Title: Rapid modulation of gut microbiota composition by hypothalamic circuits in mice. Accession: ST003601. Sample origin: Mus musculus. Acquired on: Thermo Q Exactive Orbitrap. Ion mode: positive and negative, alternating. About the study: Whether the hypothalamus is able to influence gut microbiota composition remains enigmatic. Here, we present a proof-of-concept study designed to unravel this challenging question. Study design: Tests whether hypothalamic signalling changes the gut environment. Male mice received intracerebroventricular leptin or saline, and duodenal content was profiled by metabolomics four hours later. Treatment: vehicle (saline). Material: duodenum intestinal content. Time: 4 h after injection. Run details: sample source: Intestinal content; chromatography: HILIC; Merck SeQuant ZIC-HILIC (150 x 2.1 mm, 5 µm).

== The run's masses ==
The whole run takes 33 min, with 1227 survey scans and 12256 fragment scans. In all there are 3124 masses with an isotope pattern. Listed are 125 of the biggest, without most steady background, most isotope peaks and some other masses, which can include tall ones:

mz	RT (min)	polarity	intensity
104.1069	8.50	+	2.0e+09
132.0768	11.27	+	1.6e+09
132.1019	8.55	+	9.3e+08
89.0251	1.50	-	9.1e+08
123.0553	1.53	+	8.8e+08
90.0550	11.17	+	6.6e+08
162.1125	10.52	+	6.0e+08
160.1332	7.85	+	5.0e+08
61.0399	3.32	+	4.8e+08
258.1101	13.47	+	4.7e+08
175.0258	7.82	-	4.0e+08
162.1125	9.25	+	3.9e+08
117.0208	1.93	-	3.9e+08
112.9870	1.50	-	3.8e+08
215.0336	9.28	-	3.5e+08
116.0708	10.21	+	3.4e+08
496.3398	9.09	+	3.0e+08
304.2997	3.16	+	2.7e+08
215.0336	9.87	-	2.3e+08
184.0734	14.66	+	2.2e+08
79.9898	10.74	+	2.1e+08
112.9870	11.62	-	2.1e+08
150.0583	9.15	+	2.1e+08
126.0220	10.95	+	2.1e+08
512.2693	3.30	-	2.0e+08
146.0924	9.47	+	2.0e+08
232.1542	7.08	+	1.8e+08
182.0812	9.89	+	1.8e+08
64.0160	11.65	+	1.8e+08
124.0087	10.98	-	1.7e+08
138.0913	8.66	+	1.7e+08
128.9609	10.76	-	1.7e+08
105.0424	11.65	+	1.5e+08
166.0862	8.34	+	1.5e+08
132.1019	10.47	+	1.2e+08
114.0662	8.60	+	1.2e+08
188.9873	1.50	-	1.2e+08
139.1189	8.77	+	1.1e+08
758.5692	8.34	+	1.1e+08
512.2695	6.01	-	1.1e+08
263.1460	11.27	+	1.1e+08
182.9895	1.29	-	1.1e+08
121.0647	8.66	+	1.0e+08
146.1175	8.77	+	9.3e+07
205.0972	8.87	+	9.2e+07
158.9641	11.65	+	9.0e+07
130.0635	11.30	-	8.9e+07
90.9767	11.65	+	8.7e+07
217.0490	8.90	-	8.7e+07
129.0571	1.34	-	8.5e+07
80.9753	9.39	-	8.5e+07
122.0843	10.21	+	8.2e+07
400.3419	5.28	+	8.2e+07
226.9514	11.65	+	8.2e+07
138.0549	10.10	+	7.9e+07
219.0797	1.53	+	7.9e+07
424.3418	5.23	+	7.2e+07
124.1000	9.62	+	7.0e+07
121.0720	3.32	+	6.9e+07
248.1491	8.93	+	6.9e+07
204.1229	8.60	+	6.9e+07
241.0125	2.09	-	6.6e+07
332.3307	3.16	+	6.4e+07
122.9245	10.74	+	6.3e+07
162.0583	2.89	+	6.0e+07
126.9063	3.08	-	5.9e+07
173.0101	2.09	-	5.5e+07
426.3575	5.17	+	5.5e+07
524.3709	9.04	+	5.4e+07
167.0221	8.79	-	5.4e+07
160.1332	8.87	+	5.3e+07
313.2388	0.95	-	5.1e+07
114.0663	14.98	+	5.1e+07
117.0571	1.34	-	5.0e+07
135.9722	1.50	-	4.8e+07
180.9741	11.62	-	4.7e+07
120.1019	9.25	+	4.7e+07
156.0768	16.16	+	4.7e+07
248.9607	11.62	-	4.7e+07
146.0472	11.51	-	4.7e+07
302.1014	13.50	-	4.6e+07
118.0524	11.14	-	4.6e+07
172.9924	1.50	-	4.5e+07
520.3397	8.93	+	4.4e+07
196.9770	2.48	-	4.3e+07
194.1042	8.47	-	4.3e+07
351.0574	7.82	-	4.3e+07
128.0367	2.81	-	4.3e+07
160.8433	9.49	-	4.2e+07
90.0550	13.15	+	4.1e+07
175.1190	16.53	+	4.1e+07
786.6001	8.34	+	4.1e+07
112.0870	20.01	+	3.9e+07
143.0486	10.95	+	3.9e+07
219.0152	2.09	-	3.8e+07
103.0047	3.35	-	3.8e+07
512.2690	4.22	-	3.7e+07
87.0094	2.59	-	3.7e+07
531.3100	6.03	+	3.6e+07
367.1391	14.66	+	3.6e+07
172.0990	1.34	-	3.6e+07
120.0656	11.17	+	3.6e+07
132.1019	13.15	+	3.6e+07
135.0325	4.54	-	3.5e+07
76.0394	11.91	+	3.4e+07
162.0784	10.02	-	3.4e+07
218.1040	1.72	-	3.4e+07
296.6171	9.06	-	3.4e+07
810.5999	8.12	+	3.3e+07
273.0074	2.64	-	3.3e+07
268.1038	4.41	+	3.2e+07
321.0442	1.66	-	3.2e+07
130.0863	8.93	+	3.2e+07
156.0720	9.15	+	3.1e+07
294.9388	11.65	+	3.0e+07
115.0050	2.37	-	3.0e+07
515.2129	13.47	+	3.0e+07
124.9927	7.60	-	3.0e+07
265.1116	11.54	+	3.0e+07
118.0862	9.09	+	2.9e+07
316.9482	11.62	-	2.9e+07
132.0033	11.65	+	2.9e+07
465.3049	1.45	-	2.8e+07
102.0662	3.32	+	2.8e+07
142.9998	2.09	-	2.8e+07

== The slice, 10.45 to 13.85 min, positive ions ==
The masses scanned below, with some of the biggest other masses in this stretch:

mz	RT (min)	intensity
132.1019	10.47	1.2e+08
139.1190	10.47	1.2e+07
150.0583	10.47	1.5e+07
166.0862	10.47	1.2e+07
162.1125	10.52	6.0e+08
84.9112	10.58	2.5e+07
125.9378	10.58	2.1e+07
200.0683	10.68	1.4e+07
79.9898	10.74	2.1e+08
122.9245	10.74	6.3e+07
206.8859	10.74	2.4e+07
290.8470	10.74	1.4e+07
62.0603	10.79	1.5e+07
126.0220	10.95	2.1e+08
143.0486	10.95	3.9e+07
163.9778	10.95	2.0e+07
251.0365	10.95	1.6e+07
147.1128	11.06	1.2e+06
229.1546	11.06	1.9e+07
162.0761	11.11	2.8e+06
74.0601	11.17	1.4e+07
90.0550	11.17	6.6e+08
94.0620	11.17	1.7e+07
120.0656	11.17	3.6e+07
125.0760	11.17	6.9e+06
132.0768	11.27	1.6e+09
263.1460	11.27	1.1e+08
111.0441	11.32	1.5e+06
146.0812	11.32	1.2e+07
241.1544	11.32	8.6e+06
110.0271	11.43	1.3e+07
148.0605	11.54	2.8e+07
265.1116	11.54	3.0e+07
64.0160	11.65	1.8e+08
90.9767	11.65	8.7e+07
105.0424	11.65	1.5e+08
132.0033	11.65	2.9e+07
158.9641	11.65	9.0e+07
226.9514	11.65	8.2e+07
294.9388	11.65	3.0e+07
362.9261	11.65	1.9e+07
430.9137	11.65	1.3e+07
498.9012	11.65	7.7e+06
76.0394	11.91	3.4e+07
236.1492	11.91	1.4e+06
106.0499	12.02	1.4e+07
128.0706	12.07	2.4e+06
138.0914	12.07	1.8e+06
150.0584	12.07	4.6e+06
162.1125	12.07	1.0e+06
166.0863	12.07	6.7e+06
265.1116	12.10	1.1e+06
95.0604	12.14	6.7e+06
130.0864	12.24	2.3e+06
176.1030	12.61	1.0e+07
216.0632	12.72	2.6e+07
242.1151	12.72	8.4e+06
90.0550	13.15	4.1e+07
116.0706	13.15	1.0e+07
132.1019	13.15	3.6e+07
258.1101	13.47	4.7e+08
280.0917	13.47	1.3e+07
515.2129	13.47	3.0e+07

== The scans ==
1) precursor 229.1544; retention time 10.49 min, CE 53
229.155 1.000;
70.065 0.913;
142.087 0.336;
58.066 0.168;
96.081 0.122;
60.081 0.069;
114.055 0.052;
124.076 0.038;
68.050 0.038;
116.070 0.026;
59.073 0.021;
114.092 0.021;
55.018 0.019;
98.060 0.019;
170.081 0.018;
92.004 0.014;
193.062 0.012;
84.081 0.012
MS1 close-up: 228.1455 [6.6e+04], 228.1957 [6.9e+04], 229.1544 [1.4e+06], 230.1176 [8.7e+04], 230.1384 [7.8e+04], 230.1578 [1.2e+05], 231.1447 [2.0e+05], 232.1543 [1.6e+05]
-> Ion formula C11H21N2O3+; adduct and structure open. Class: Carboxylic acids and derivatives.
Assigned peaks:
  58.066 = C3H8N+
  60.081 = C3H10N+
  68.050 = C4H6N+
  70.065 = C4H8N+
  96.081 = C6H10N+
  114.055 = C5H8NO2+
  124.076 = C7H10NO+
  142.087 = C7H12NO2+ (loss of C4H9NO)
  229.155 = C11H21N2O3+ precursor

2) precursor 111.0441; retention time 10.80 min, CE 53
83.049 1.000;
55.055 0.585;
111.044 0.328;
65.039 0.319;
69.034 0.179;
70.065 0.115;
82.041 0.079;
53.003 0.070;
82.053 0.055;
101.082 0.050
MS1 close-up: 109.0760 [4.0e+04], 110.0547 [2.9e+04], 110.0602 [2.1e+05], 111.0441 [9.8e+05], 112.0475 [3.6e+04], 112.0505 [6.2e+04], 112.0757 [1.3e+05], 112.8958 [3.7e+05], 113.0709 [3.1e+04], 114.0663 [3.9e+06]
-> Level 4: C6H7O2+.
Assigned peaks:
  53.003 = C3HO+ (loss of C3H6O)
  55.055 = C4H7+ (loss of C2O2)
  65.039 = C5H5+ (loss of CH2O2)
  69.034 = C4H5O+ (loss of C2H2O)
  83.049 = C5H7O+ (loss of CO)
  111.044 = C6H7O2+ precursor

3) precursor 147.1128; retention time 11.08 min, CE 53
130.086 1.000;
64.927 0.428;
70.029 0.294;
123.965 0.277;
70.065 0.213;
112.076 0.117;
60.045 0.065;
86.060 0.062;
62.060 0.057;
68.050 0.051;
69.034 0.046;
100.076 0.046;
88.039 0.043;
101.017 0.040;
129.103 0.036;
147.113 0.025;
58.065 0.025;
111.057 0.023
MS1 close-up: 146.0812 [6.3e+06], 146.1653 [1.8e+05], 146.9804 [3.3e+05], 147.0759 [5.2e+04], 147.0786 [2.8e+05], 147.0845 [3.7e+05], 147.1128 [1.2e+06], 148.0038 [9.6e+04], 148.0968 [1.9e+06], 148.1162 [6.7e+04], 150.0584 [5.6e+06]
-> Ion formula C6H15N2O2+; adduct and structure open.
Assigned peaks:
  60.045 = C2H6NO+ (loss of C4H9NO)
  62.060 = C2H8NO+ (loss of C4H7NO)
  68.050 = C4H6N+
  69.034 = C4H5O+
  70.029 = C3H4NO+
  70.065 = C4H8N+ (loss of C2H7NO2)
  86.060 = C4H8NO+ (loss of C2H7NO)
  88.039 = C3H6NO2+ (loss of C3H9N)
  100.076 = C5H10NO+ (loss of CH5NO)
  112.076 = C6H10NO+ (loss of H2O + NH3)
  130.086 = C6H12NO2+ (loss of NH3)
  147.113 = C6H15N2O2+ precursor

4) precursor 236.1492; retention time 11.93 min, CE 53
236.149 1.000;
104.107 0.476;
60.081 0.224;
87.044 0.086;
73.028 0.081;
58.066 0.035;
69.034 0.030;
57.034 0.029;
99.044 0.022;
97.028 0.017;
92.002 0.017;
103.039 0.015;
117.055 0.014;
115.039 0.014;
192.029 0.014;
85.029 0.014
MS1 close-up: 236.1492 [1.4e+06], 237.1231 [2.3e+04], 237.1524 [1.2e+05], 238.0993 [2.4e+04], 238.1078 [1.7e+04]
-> Ion formula C10H22NO5+; adduct and structure open.
Assigned peaks:
  57.034 = C3H5O+
  58.066 = C3H8N+
  60.081 = C3H10N+
  69.034 = C4H5O+
  73.028 = C3H5O2+
  87.044 = C4H7O2+
  99.044 = C5H7O2+
  104.107 = C5H14NO+
  236.149 = C10H22NO5+ precursor

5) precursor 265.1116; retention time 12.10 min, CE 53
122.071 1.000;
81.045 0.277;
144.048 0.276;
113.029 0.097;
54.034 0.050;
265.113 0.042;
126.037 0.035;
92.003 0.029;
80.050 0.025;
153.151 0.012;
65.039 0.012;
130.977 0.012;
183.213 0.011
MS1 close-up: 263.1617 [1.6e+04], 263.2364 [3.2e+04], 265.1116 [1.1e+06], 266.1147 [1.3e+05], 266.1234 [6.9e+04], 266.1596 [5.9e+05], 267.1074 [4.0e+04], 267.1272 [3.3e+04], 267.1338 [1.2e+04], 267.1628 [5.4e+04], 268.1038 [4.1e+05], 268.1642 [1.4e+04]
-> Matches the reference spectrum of Thiamine. Formula C12H17N4OS, ion [M]+, structure Cc1ncc(C[n+]2csc(CCO)c2C)c(=N)[nH]1. Belongs to Diazines.
Assigned peaks:
  54.034 = C3H4N+
  80.050 = C5H6N+
  81.045 = C4H5N2+
  122.071 = C6H8N3+
  126.037 = C6H8NS+
  144.048 = C6H10NOS+
  265.113 = C12H17N4OS+ precursor

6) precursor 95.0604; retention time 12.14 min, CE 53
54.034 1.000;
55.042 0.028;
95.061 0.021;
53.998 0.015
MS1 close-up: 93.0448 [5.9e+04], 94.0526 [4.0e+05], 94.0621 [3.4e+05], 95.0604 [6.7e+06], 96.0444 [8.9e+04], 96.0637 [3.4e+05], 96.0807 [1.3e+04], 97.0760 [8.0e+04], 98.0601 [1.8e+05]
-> Ion formula C5H7N2+; adduct and structure open.
Assigned peaks:
  54.034 = C3H4N+ (loss of C2H3N)
  95.061 = C5H7N2+ precursor

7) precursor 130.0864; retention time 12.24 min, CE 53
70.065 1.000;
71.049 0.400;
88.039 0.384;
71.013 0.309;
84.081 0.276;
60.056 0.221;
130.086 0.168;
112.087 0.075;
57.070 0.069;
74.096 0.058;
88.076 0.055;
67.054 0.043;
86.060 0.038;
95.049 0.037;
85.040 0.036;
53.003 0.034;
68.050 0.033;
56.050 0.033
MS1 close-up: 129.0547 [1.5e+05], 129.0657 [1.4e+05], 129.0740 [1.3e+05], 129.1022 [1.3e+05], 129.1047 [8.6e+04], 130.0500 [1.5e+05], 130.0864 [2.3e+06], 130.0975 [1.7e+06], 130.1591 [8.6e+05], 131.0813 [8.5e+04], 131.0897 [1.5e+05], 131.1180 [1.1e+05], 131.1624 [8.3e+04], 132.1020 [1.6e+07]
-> Ion formula C6H12NO2+; adduct and structure open. May be an in-source fragment.
Assigned peaks:
  57.070 = C4H9+ (loss of C2H3NO2)
  67.054 = C5H7+ (loss of CH5NO2)
  70.065 = C4H8N+ (loss of C2H4O2)
  71.013 = C3H3O2+ (loss of C3H9N)
  71.049 = C4H7O+ (loss of C2H5NO)
  74.096 = C4H12N+ (loss of C2O2)
  84.081 = C5H10N+ (loss of CH2O2)
  88.039 = C3H6NO2+ (loss of C3H6)
  88.076 = C4H10NO+ (loss of C2H2O)
  130.086 = C6H12NO2+ precursor

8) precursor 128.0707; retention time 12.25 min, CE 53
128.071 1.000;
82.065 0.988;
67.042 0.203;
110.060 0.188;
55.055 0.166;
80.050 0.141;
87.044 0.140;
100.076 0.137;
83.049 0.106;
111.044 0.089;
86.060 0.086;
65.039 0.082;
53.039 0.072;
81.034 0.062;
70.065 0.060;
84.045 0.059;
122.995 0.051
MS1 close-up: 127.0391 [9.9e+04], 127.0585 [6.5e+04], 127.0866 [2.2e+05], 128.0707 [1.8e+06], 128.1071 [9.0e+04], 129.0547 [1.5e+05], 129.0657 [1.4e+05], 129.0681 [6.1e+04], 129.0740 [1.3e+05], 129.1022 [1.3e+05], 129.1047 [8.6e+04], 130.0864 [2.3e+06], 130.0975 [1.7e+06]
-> Ion formula C6H10NO2+; adduct and structure open.
Assigned peaks:
  53.039 = C4H5+ (loss of C2H5NO2)
  55.055 = C4H7+ (loss of C2H3NO2)
  65.039 = C5H5+ (loss of CH5NO2)
  70.065 = C4H8N+ (loss of C2H2O2)
  80.050 = C5H6N+ (loss of CH4O2)
  81.034 = C5H5O+ (loss of CH5NO)
  82.065 = C5H8N+ (loss of CH2O2)
  83.049 = C5H7O+ (loss of CH3NO)
  84.045 = C4H6NO+ (loss of C2H4O)
  86.060 = C4H8NO+ (loss of C2H2O)
  87.044 = C4H7O2+ (loss of C2H3N)
  100.076 = C5H10NO+ (loss of CO)
  110.060 = C6H8NO+ (loss of H2O)
  111.044 = C6H7O2+ (loss of NH3)
  128.071 = C6H10NO2+ precursor

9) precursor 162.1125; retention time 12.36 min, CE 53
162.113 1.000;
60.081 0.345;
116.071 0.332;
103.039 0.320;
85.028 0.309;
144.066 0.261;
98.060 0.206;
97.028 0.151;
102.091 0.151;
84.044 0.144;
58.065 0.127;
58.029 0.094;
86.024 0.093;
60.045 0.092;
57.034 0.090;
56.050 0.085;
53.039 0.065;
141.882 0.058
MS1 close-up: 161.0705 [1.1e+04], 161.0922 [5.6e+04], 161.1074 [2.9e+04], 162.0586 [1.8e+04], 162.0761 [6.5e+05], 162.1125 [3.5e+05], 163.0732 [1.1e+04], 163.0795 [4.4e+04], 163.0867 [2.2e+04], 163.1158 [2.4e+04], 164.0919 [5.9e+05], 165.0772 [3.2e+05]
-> Ion formula C7H16NO3+; adduct and structure open. Class: Organonitrogen compounds.
Assigned peaks:
  53.039 = C4H5+
  56.050 = C3H6N+
  57.034 = C3H5O+
  58.029 = C2H4NO+
  58.065 = C3H8N+
  60.045 = C2H6NO+
  60.081 = C3H10N+
  84.044 = C4H6NO+
  85.028 = C4H5O2+
  86.024 = C3H4NO2+
  98.060 = C5H8NO+
  102.091 = C5H12NO+ (loss of C2H4O2)
  103.039 = C4H7O3+ (loss of C3H9N)
  116.071 = C5H10NO2+ (loss of C2H6O)
  162.113 = C7H16NO3+ precursor

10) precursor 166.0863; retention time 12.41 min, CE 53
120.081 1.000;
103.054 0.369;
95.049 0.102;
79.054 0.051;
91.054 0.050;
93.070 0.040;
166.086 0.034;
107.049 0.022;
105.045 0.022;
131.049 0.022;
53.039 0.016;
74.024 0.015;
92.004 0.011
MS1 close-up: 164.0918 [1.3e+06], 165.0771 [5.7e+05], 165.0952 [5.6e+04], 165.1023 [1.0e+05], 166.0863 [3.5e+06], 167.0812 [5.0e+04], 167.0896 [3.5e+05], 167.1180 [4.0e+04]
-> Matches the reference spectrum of Phenylalanine. Formula C9H11NO2, ion [M+H]+, structure OC(=O)C(N)Cc1ccccc1. (Carboxylic acids and derivatives).
Assigned peaks:
  53.039 = C4H5+
  79.054 = C6H7+ (loss of C3H5NO2)
  91.054 = C7H7+ benzyl/tropylium
  93.070 = C7H9+ (loss of C2H3NO2)
  95.049 = C6H7O+ (loss of C3H5NO)
  103.054 = C8H7+ (loss of CH5NO2)
  107.049 = C7H7O+ (loss of C2H5NO)
  120.081 = C8H10N+ phenylalanine immonium
  166.086 = C9H12NO2+ precursor

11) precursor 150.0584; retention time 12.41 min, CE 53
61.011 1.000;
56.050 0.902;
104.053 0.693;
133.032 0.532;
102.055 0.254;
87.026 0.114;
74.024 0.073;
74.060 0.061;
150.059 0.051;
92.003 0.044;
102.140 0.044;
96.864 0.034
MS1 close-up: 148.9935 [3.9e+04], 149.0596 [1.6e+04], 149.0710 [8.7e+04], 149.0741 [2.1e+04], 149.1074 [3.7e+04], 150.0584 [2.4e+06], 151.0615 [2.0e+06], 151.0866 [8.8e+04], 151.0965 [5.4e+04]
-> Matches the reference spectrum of Methionine. Formula C5H11NO2S, ion [M+H]+, structure CSCCC(N)C(=O)O. Compound class: Carboxylic acids and derivatives.
Assigned peaks:
  56.050 = C3H6N+ (loss of C2H6O2S)
  61.011 = C2H5S+ (loss of C3H7NO2)
  74.024 = C2H4NO2+ (loss of C3H8S)
  74.060 = C3H8NO+ (loss of C2H4OS)
  87.026 = C4H7S+ (loss of CH5NO2)
  102.055 = C4H8NO2+ (loss of CH4S)
  104.053 = C4H10NS+ (loss of CH2O2)
  133.032 = C5H9O2S+ (loss of NH3)
  150.059 = C5H12NO2S+ precursor

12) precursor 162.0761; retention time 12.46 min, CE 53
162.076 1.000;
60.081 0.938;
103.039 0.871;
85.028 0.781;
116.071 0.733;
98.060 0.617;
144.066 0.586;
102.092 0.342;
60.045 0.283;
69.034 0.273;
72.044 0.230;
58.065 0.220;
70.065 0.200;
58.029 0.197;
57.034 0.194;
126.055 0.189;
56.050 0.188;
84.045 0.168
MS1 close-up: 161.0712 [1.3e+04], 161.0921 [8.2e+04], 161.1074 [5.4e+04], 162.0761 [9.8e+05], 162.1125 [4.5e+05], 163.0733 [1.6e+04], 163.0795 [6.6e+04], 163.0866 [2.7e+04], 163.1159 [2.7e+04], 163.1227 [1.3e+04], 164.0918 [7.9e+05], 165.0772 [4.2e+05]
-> Ion formula C6H12NO4+; adduct and structure open.
Assigned peaks:
  56.050 = C3H6N+
  57.034 = C3H5O+
  58.029 = C2H4NO+
  58.065 = C3H8N+
  60.045 = C2H6NO+
  60.081 = C3H10N+
  69.034 = C4H5O+ (loss of C2H7NO3)
  70.065 = C4H8N+ (loss of C2H4O4)
  72.044 = C3H6NO+ (loss of C3H6O3)
  84.045 = C4H6NO+ (loss of C2H6O3)
  85.028 = C4H5O2+ (loss of C2H7NO2)
  98.060 = C5H8NO+ (loss of CH2O2 + H2O)
  103.039 = C4H7O3+ (loss of C2H5NO)
  116.071 = C5H10NO2+ (loss of CH2O2)
  126.055 = C6H8NO2+ (loss of 2 H2O)
  144.066 = C6H10NO3+ (loss of H2O)
  162.076 = C6H12NO4+ precursor

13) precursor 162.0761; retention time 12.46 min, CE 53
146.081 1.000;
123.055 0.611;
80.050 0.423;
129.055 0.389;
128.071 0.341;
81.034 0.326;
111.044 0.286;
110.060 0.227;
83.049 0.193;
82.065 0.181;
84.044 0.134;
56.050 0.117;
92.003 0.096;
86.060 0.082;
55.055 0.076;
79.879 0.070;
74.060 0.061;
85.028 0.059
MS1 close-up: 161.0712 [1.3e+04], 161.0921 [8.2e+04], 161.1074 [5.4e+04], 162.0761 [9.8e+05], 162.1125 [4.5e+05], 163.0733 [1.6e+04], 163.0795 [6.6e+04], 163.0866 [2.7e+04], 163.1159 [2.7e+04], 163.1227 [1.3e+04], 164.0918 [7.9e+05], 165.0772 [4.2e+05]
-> Ion formula C6H12NO4+; adduct and structure open. A better scan would help confirm this.

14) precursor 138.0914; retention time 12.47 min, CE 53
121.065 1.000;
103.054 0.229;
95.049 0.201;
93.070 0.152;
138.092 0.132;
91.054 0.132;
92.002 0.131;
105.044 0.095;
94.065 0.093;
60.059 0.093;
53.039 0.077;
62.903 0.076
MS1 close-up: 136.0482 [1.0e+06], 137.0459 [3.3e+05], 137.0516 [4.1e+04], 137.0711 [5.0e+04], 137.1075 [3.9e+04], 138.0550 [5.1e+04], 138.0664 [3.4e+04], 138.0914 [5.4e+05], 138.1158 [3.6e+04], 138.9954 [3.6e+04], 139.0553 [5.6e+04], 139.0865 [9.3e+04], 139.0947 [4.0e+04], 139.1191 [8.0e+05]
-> Ion formula C8H12NO+; adduct and structure open. Class: Benzene and substituted derivatives.
Assigned peaks:
  53.039 = C4H5+ (loss of C4H7NO)
  91.054 = C7H7+ (loss of CH5NO)
  93.070 = C7H9+ (loss of CH3NO)
  94.065 = C6H8N+ (loss of C2H4O)
  95.049 = C6H7O+ (loss of C2H5N)
  103.054 = C8H7+ (loss of H2O + NH3)
  121.065 = C8H9O+ (loss of NH3)
  138.092 = C8H12NO+ precursor

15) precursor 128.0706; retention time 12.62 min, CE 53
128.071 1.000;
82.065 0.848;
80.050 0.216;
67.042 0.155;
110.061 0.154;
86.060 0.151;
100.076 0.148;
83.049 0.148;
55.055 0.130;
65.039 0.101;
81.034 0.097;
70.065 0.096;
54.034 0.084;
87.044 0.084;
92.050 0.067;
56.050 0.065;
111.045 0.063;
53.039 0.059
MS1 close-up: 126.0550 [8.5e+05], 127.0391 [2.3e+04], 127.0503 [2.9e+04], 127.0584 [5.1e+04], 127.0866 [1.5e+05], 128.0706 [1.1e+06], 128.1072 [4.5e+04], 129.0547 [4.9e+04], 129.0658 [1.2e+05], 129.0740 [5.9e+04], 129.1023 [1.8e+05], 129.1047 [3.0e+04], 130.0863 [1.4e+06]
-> Ion formula C6H10NO2+; adduct and structure open.
Assigned peaks:
  53.039 = C4H5+ (loss of C2H5NO2)
  54.034 = C3H4N+ (loss of C3H6O2)
  55.055 = C4H7+ (loss of C2H3NO2)
  56.050 = C3H6N+ (loss of C3H4O2)
  65.039 = C5H5+ (loss of CH5NO2)
  70.065 = C4H8N+ (loss of C2H2O2)
  80.050 = C5H6N+ (loss of CH4O2)
  81.034 = C5H5O+ (loss of CH5NO)
  82.065 = C5H8N+ (loss of CH2O2)
  83.049 = C5H7O+ (loss of CH3NO)
  86.060 = C4H8NO+ (loss of C2H2O)
  87.044 = C4H7O2+ (loss of C2H3N)
  92.050 = C6H6N+ (loss of 2 H2O)
  100.076 = C5H10NO+ (loss of CO)
  110.061 = C6H8NO+ (loss of H2O)
  111.045 = C6H7O2+ (loss of NH3)
  128.071 = C6H10NO2+ precursor

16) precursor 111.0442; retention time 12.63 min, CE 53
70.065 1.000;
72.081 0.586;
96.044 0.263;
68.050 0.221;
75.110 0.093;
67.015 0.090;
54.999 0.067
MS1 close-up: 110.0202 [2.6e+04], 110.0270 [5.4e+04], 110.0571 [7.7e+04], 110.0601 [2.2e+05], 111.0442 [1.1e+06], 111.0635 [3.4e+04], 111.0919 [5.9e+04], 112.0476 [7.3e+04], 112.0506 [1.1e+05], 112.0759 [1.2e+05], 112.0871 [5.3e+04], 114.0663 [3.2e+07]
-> Unknown.

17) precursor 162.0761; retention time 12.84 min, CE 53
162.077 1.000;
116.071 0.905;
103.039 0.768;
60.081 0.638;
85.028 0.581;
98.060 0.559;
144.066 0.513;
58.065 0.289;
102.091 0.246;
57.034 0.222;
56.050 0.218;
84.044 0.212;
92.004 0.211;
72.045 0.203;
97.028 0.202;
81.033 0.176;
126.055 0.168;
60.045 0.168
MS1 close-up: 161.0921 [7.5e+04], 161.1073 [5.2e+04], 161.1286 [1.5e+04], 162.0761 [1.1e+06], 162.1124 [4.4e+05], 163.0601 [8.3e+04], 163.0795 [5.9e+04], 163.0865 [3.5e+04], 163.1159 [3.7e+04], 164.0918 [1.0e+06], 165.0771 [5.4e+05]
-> Ion formula C6H12NO4+; adduct and structure open.
Chance of each structure:
  Glucosamine, NC1C(O)OC(CO)C(O)C1O as [M+H-H2O]+ (0.04)
  6-(aminomethyl)oxane-2,3,4,5-tetrol, NCC1OC(O)C(O)C(O)C1O as [M+H-H2O]+ (0.04)
  4-amino-2,6-dioxabicyclo[3.2.1]octane-3,8-diol, NC1C(O)OC2COC1C2O as [M+H]+ (0.04)
  other (0.88)
Assigned peaks:
  56.050 = C3H6N+
  57.034 = C3H5O+
  58.065 = C3H8N+
  60.045 = C2H6NO+
  60.081 = C3H10N+
  72.045 = C3H6NO+ (loss of C3H6O3)
  81.033 = C5H5O+
  84.044 = C4H6NO+ (loss of C2H6O3)
  85.028 = C4H5O2+ (loss of C2H7NO2)
  97.028 = C5H5O2+
  98.060 = C5H8NO+ (loss of CH2O2 + H2O)
  103.039 = C4H7O3+ (loss of C2H5NO)
  116.071 = C5H10NO2+ (loss of CH2O2)
  126.055 = C6H8NO2+ (loss of 2 H2O)
  144.066 = C6H10NO3+ (loss of H2O)
  162.077 = C6H12NO4+ precursor

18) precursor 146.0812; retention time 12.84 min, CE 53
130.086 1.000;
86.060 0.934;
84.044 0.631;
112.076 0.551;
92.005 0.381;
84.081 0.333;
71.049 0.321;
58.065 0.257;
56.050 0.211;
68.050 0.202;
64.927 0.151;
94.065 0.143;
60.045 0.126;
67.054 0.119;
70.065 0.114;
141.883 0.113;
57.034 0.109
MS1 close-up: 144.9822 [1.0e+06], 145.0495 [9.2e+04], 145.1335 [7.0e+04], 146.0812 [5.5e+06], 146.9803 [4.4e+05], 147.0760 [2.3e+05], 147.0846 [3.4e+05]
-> Ion formula C6H12NO3+; adduct and structure open.
Assigned peaks:
  56.050 = C3H6N+ (loss of C3H6O3)
  57.034 = C3H5O+ (loss of C3H7NO2)
  58.065 = C3H8N+ (loss of C3H4O3)
  60.045 = C2H6NO+ (loss of C4H6O2)
  67.054 = C5H7+ (loss of CH5NO3)
  68.050 = C4H6N+ (loss of C2H6O3)
  70.065 = C4H8N+ (loss of C2H4O3)
  71.049 = C4H7O+ (loss of C2H5NO2)
  84.044 = C4H6NO+ (loss of C2H6O2)
  84.081 = C5H10N+ (loss of CH2O3)
  86.060 = C4H8NO+ (loss of C2H4O2)

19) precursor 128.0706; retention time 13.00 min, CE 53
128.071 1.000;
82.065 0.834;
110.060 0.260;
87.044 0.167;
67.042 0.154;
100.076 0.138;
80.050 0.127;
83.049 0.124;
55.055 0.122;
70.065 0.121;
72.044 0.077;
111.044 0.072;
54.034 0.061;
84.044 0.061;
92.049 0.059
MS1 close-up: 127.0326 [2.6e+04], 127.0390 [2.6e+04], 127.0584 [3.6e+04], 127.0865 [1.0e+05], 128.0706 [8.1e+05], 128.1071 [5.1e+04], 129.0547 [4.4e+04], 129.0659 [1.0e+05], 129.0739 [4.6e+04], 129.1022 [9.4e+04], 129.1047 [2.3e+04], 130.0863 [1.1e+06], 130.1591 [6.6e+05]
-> Ion formula C6H10NO2+; adduct and structure open.
Assigned peaks:
  54.034 = C3H4N+ (loss of C3H6O2)
  55.055 = C4H7+ (loss of C2H3NO2)
  70.065 = C4H8N+ (loss of C2H2O2)
  72.044 = C3H6NO+ (loss of C3H4O)
  80.050 = C5H6N+ (loss of CH4O2)
  82.065 = C5H8N+ (loss of CH2O2)
  83.049 = C5H7O+ (loss of CH3NO)
  84.044 = C4H6NO+ (loss of C2H4O)
  87.044 = C4H7O2+ (loss of C2H3N)
  92.049 = C6H6N+ (loss of 2 H2O)
  100.076 = C5H10NO+ (loss of CO)
  110.060 = C6H8NO+ (loss of H2O)
  111.044 = C6H7O2+ (loss of NH3)
  128.071 = C6H10NO2+ precursor

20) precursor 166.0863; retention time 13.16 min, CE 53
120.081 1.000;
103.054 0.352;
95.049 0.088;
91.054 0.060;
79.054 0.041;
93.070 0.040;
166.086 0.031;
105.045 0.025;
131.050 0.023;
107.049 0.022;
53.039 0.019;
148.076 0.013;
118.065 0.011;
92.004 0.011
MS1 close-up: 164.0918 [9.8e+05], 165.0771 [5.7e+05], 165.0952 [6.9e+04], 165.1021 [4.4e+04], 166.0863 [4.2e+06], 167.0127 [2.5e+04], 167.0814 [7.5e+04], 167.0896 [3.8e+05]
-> [M+H]+ of Phenylalanine (C9H11NO2); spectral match. NC(Cc1ccccc1)C(=O)O. Class: Organic acids and derivatives > Carboxylic acids and derivatives.
Assigned peaks:
  53.039 = C4H5+
  79.054 = C6H7+ (loss of C3H5NO2)
  91.054 = C7H7+ benzyl/tropylium
  93.070 = C7H9+ (loss of C2H3NO2)
  95.049 = C6H7O+ (loss of C3H5NO)
  103.054 = C8H7+ (loss of CH5NO2)
  107.049 = C7H7O+ (loss of C2H5NO)
  118.065 = C8H8N+ (loss of CH4O2)
  120.081 = C8H10N+ phenylalanine immonium
  166.086 = C9H12NO2+ precursor

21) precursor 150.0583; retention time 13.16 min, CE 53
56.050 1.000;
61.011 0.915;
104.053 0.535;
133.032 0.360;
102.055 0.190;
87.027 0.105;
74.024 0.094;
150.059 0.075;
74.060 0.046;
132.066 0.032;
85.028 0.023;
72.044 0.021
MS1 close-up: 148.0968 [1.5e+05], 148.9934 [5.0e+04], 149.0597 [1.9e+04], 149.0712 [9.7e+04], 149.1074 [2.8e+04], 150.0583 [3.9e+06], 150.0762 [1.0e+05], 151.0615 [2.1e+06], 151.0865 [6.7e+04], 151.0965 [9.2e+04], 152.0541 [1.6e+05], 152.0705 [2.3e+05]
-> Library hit: Methionine; C5H11NO2S; [M+H]+; OC(=O)C(N)CCSC. Compound class: Organic acids and derivatives / Carboxylic acids and derivatives.
Assigned peaks:
  56.050 = C3H6N+ (loss of C2H6O2S)
  61.011 = C2H5S+ (loss of C3H7NO2)
  74.024 = C2H4NO2+ (loss of C3H8S)
  74.060 = C3H8NO+ (loss of C2H4OS)
  85.028 = C4H5O2+
  87.027 = C4H7S+ (loss of CH5NO2)
  102.055 = C4H8NO2+ (loss of CH4S)
  104.053 = C4H10NS+ (loss of CH2O2)
  133.032 = C5H9O2S+ (loss of NH3)
  150.059 = C5H12NO2S+ precursor

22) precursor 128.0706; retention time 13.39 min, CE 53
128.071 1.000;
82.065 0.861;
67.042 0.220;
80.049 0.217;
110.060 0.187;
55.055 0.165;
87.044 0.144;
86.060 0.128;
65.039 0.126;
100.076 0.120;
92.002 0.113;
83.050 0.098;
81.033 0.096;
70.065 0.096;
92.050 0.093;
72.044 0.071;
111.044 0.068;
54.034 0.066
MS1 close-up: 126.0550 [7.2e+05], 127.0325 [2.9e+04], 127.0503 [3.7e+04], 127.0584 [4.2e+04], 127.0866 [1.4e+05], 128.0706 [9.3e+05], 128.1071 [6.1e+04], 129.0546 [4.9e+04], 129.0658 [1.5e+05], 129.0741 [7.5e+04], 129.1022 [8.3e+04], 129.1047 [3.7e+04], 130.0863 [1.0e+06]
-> Ion formula C6H10NO2+; adduct and structure open.
Assigned peaks:
  54.034 = C3H4N+ (loss of C3H6O2)
  55.055 = C4H7+ (loss of C2H3NO2)
  65.039 = C5H5+ (loss of CH5NO2)
  70.065 = C4H8N+ (loss of C2H2O2)
  72.044 = C3H6NO+ (loss of C3H4O)
  80.049 = C5H6N+ (loss of CH4O2)
  81.033 = C5H5O+ (loss of CH5NO)
  82.065 = C5H8N+ (loss of CH2O2)
  83.050 = C5H7O+ (loss of CH3NO)
  86.060 = C4H8NO+ (loss of C2H2O)
  87.044 = C4H7O2+ (loss of C2H3N)
  92.050 = C6H6N+ (loss of 2 H2O)
  100.076 = C5H10NO+ (loss of CO)
  110.060 = C6H8NO+ (loss of H2O)
  111.044 = C6H7O2+ (loss of NH3)
  128.071 = C6H10NO2+ precursor

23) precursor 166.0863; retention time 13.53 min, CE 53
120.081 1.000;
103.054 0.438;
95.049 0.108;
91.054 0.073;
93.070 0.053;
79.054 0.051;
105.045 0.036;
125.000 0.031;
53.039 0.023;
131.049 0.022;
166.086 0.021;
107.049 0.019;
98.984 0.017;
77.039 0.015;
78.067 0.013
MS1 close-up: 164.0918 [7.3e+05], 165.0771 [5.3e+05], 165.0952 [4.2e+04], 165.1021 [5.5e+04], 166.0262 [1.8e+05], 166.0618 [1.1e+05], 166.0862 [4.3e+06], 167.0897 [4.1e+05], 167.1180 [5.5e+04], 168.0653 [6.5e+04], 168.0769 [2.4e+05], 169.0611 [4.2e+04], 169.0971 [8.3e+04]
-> [M+H]+ of Phenylalanine (C9H11NO2); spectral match. C(=O)(O)C(N)Cc1ccccc1. Belongs to Carboxylic acids and derivatives.
Assigned peaks:
  53.039 = C4H5+
  79.054 = C6H7+ (loss of C3H5NO2)
  91.054 = C7H7+ benzyl/tropylium
  93.070 = C7H9+ (loss of C2H3NO2)
  95.049 = C6H7O+ (loss of C3H5NO)
  103.054 = C8H7+ (loss of CH5NO2)
  107.049 = C7H7O+ (loss of C2H5NO)
  120.081 = C8H10N+ phenylalanine immonium
  166.086 = C9H12NO2+ precursor

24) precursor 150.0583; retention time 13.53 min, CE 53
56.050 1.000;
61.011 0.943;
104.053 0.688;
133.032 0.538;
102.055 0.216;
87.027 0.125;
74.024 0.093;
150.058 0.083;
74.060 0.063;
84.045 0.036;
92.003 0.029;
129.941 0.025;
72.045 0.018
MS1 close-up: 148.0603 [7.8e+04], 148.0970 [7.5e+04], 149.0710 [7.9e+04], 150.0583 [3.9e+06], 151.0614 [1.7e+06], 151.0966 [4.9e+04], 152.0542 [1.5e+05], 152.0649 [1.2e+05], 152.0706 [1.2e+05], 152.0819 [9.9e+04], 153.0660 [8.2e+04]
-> [M+H]+, C5H11NO2S, CSCCC(N)C(=O)O, Methionine [level 2]. (Organic acids and derivatives / Carboxylic acids and derivatives).
Assigned peaks:
  56.050 = C3H6N+ (loss of C2H6O2S)
  61.011 = C2H5S+ (loss of C3H7NO2)
  74.024 = C2H4NO2+ (loss of C3H8S)
  74.060 = C3H8NO+ (loss of C2H4OS)
  84.045 = C4H6NO+
  87.027 = C4H7S+ (loss of CH5NO2)
  102.055 = C4H8NO2+ (loss of CH4S)
  104.053 = C4H10NS+ (loss of CH2O2)
  133.032 = C5H9O2S+ (loss of NH3)
  150.058 = C5H12NO2S+ precursor

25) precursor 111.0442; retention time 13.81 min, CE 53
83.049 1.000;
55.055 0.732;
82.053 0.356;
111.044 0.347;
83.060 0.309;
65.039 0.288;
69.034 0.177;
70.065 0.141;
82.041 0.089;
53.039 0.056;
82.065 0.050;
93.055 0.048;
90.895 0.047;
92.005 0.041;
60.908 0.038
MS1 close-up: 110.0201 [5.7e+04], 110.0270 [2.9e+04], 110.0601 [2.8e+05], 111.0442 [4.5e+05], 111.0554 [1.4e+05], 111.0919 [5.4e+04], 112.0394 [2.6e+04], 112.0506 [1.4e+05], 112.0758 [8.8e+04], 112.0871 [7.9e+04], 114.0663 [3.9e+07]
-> Losses from the precursor: CO to 83.049, C2H2O to 69.034, CH2O2 to 65.039. By mass alone: 83.049 C5H7O+, 69.034 C4H5O+, 65.039 C5H5+, 55.055 C4H7+, 53.039 C4H5+.

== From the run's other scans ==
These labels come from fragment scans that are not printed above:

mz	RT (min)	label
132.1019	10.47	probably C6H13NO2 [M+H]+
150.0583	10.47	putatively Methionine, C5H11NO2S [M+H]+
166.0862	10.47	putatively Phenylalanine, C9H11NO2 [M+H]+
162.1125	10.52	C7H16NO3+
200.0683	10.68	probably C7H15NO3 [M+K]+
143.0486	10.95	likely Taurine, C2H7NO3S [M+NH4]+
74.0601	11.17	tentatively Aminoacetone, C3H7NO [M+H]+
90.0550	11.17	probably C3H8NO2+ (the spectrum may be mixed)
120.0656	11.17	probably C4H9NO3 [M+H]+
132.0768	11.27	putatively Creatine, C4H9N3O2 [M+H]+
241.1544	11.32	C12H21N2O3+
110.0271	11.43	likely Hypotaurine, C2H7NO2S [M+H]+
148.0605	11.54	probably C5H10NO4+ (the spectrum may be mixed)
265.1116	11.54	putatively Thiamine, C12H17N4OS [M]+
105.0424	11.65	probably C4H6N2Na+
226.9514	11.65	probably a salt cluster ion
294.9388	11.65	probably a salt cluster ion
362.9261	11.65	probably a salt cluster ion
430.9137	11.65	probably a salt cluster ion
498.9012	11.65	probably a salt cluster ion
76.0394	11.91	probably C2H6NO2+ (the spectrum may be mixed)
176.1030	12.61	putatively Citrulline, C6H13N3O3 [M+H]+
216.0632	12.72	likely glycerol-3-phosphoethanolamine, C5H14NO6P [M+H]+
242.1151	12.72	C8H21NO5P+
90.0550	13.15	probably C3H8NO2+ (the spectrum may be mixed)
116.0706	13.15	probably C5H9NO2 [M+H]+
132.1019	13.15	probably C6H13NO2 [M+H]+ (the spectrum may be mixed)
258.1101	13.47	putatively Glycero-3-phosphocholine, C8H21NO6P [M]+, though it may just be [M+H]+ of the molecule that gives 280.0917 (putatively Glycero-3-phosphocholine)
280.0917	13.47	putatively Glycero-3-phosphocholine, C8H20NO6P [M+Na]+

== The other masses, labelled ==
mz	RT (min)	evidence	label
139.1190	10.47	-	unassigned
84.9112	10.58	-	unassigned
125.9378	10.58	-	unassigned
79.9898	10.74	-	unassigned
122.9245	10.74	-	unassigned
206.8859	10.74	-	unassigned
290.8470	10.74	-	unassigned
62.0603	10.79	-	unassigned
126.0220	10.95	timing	probably [M+H]+ of the molecule that gives 143.0486 (likely Taurine)
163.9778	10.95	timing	probably [M+K]+ of the molecule that gives 143.0486 (likely Taurine)
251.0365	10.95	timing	probably [2M+H]+ of the molecule that gives 143.0486 (likely Taurine)
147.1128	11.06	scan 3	C6H15N2O2+
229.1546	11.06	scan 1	C11H21N2O3+
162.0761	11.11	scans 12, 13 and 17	C6H12NO4+
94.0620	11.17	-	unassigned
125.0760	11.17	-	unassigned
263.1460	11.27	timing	probably [2M+H]+ of the molecule that gives 132.0768 (putatively Creatine)
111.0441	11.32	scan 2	C6H7O2+
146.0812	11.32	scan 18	C6H12NO3+
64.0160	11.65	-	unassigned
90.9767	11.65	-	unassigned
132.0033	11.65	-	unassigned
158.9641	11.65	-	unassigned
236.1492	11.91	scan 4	C10H22NO5+
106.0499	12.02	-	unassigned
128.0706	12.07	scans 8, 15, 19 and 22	C6H10NO2+
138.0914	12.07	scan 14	C8H12NO+
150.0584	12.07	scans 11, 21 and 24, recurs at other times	putatively Methionine, C5H11NO2S [M+H]+ (perhaps background, or a peak's tail)
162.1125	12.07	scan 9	C7H16NO3+
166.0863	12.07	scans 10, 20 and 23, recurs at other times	putatively Phenylalanine, C9H11NO2 [M+H]+ (perhaps background, or a peak's tail)
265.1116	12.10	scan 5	putatively Thiamine, C12H17N4OS [M]+
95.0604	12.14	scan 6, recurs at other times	C5H7N2+ (perhaps background, or a peak's tail)
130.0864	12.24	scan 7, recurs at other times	C6H12NO2+ (perhaps background, or a peak's tail)
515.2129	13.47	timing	probably [2M+H]+ of the molecule that gives 280.0917 (putatively Glycero-3-phosphocholine)

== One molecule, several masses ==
- At 10.95 min, 4 masses probably come from one molecule, likely Taurine (C2H7NO3S): 143.0486 [M+NH4]+, 126.0220 [M+H]+, 163.9778 [M+K]+ and 251.0365 [2M+H]+.
- At 11.27 min, 2 masses probably come from one molecule, putatively Creatine (C4H9N3O2): 132.0768 [M+H]+ and 263.1460 [2M+H]+.
- At 13.47 min, 2 masses probably come from one molecule, putatively Glycero-3-phosphocholine (C8H20NO6P): 280.0917 [M+Na]+ and 515.2129 [2M+H]+.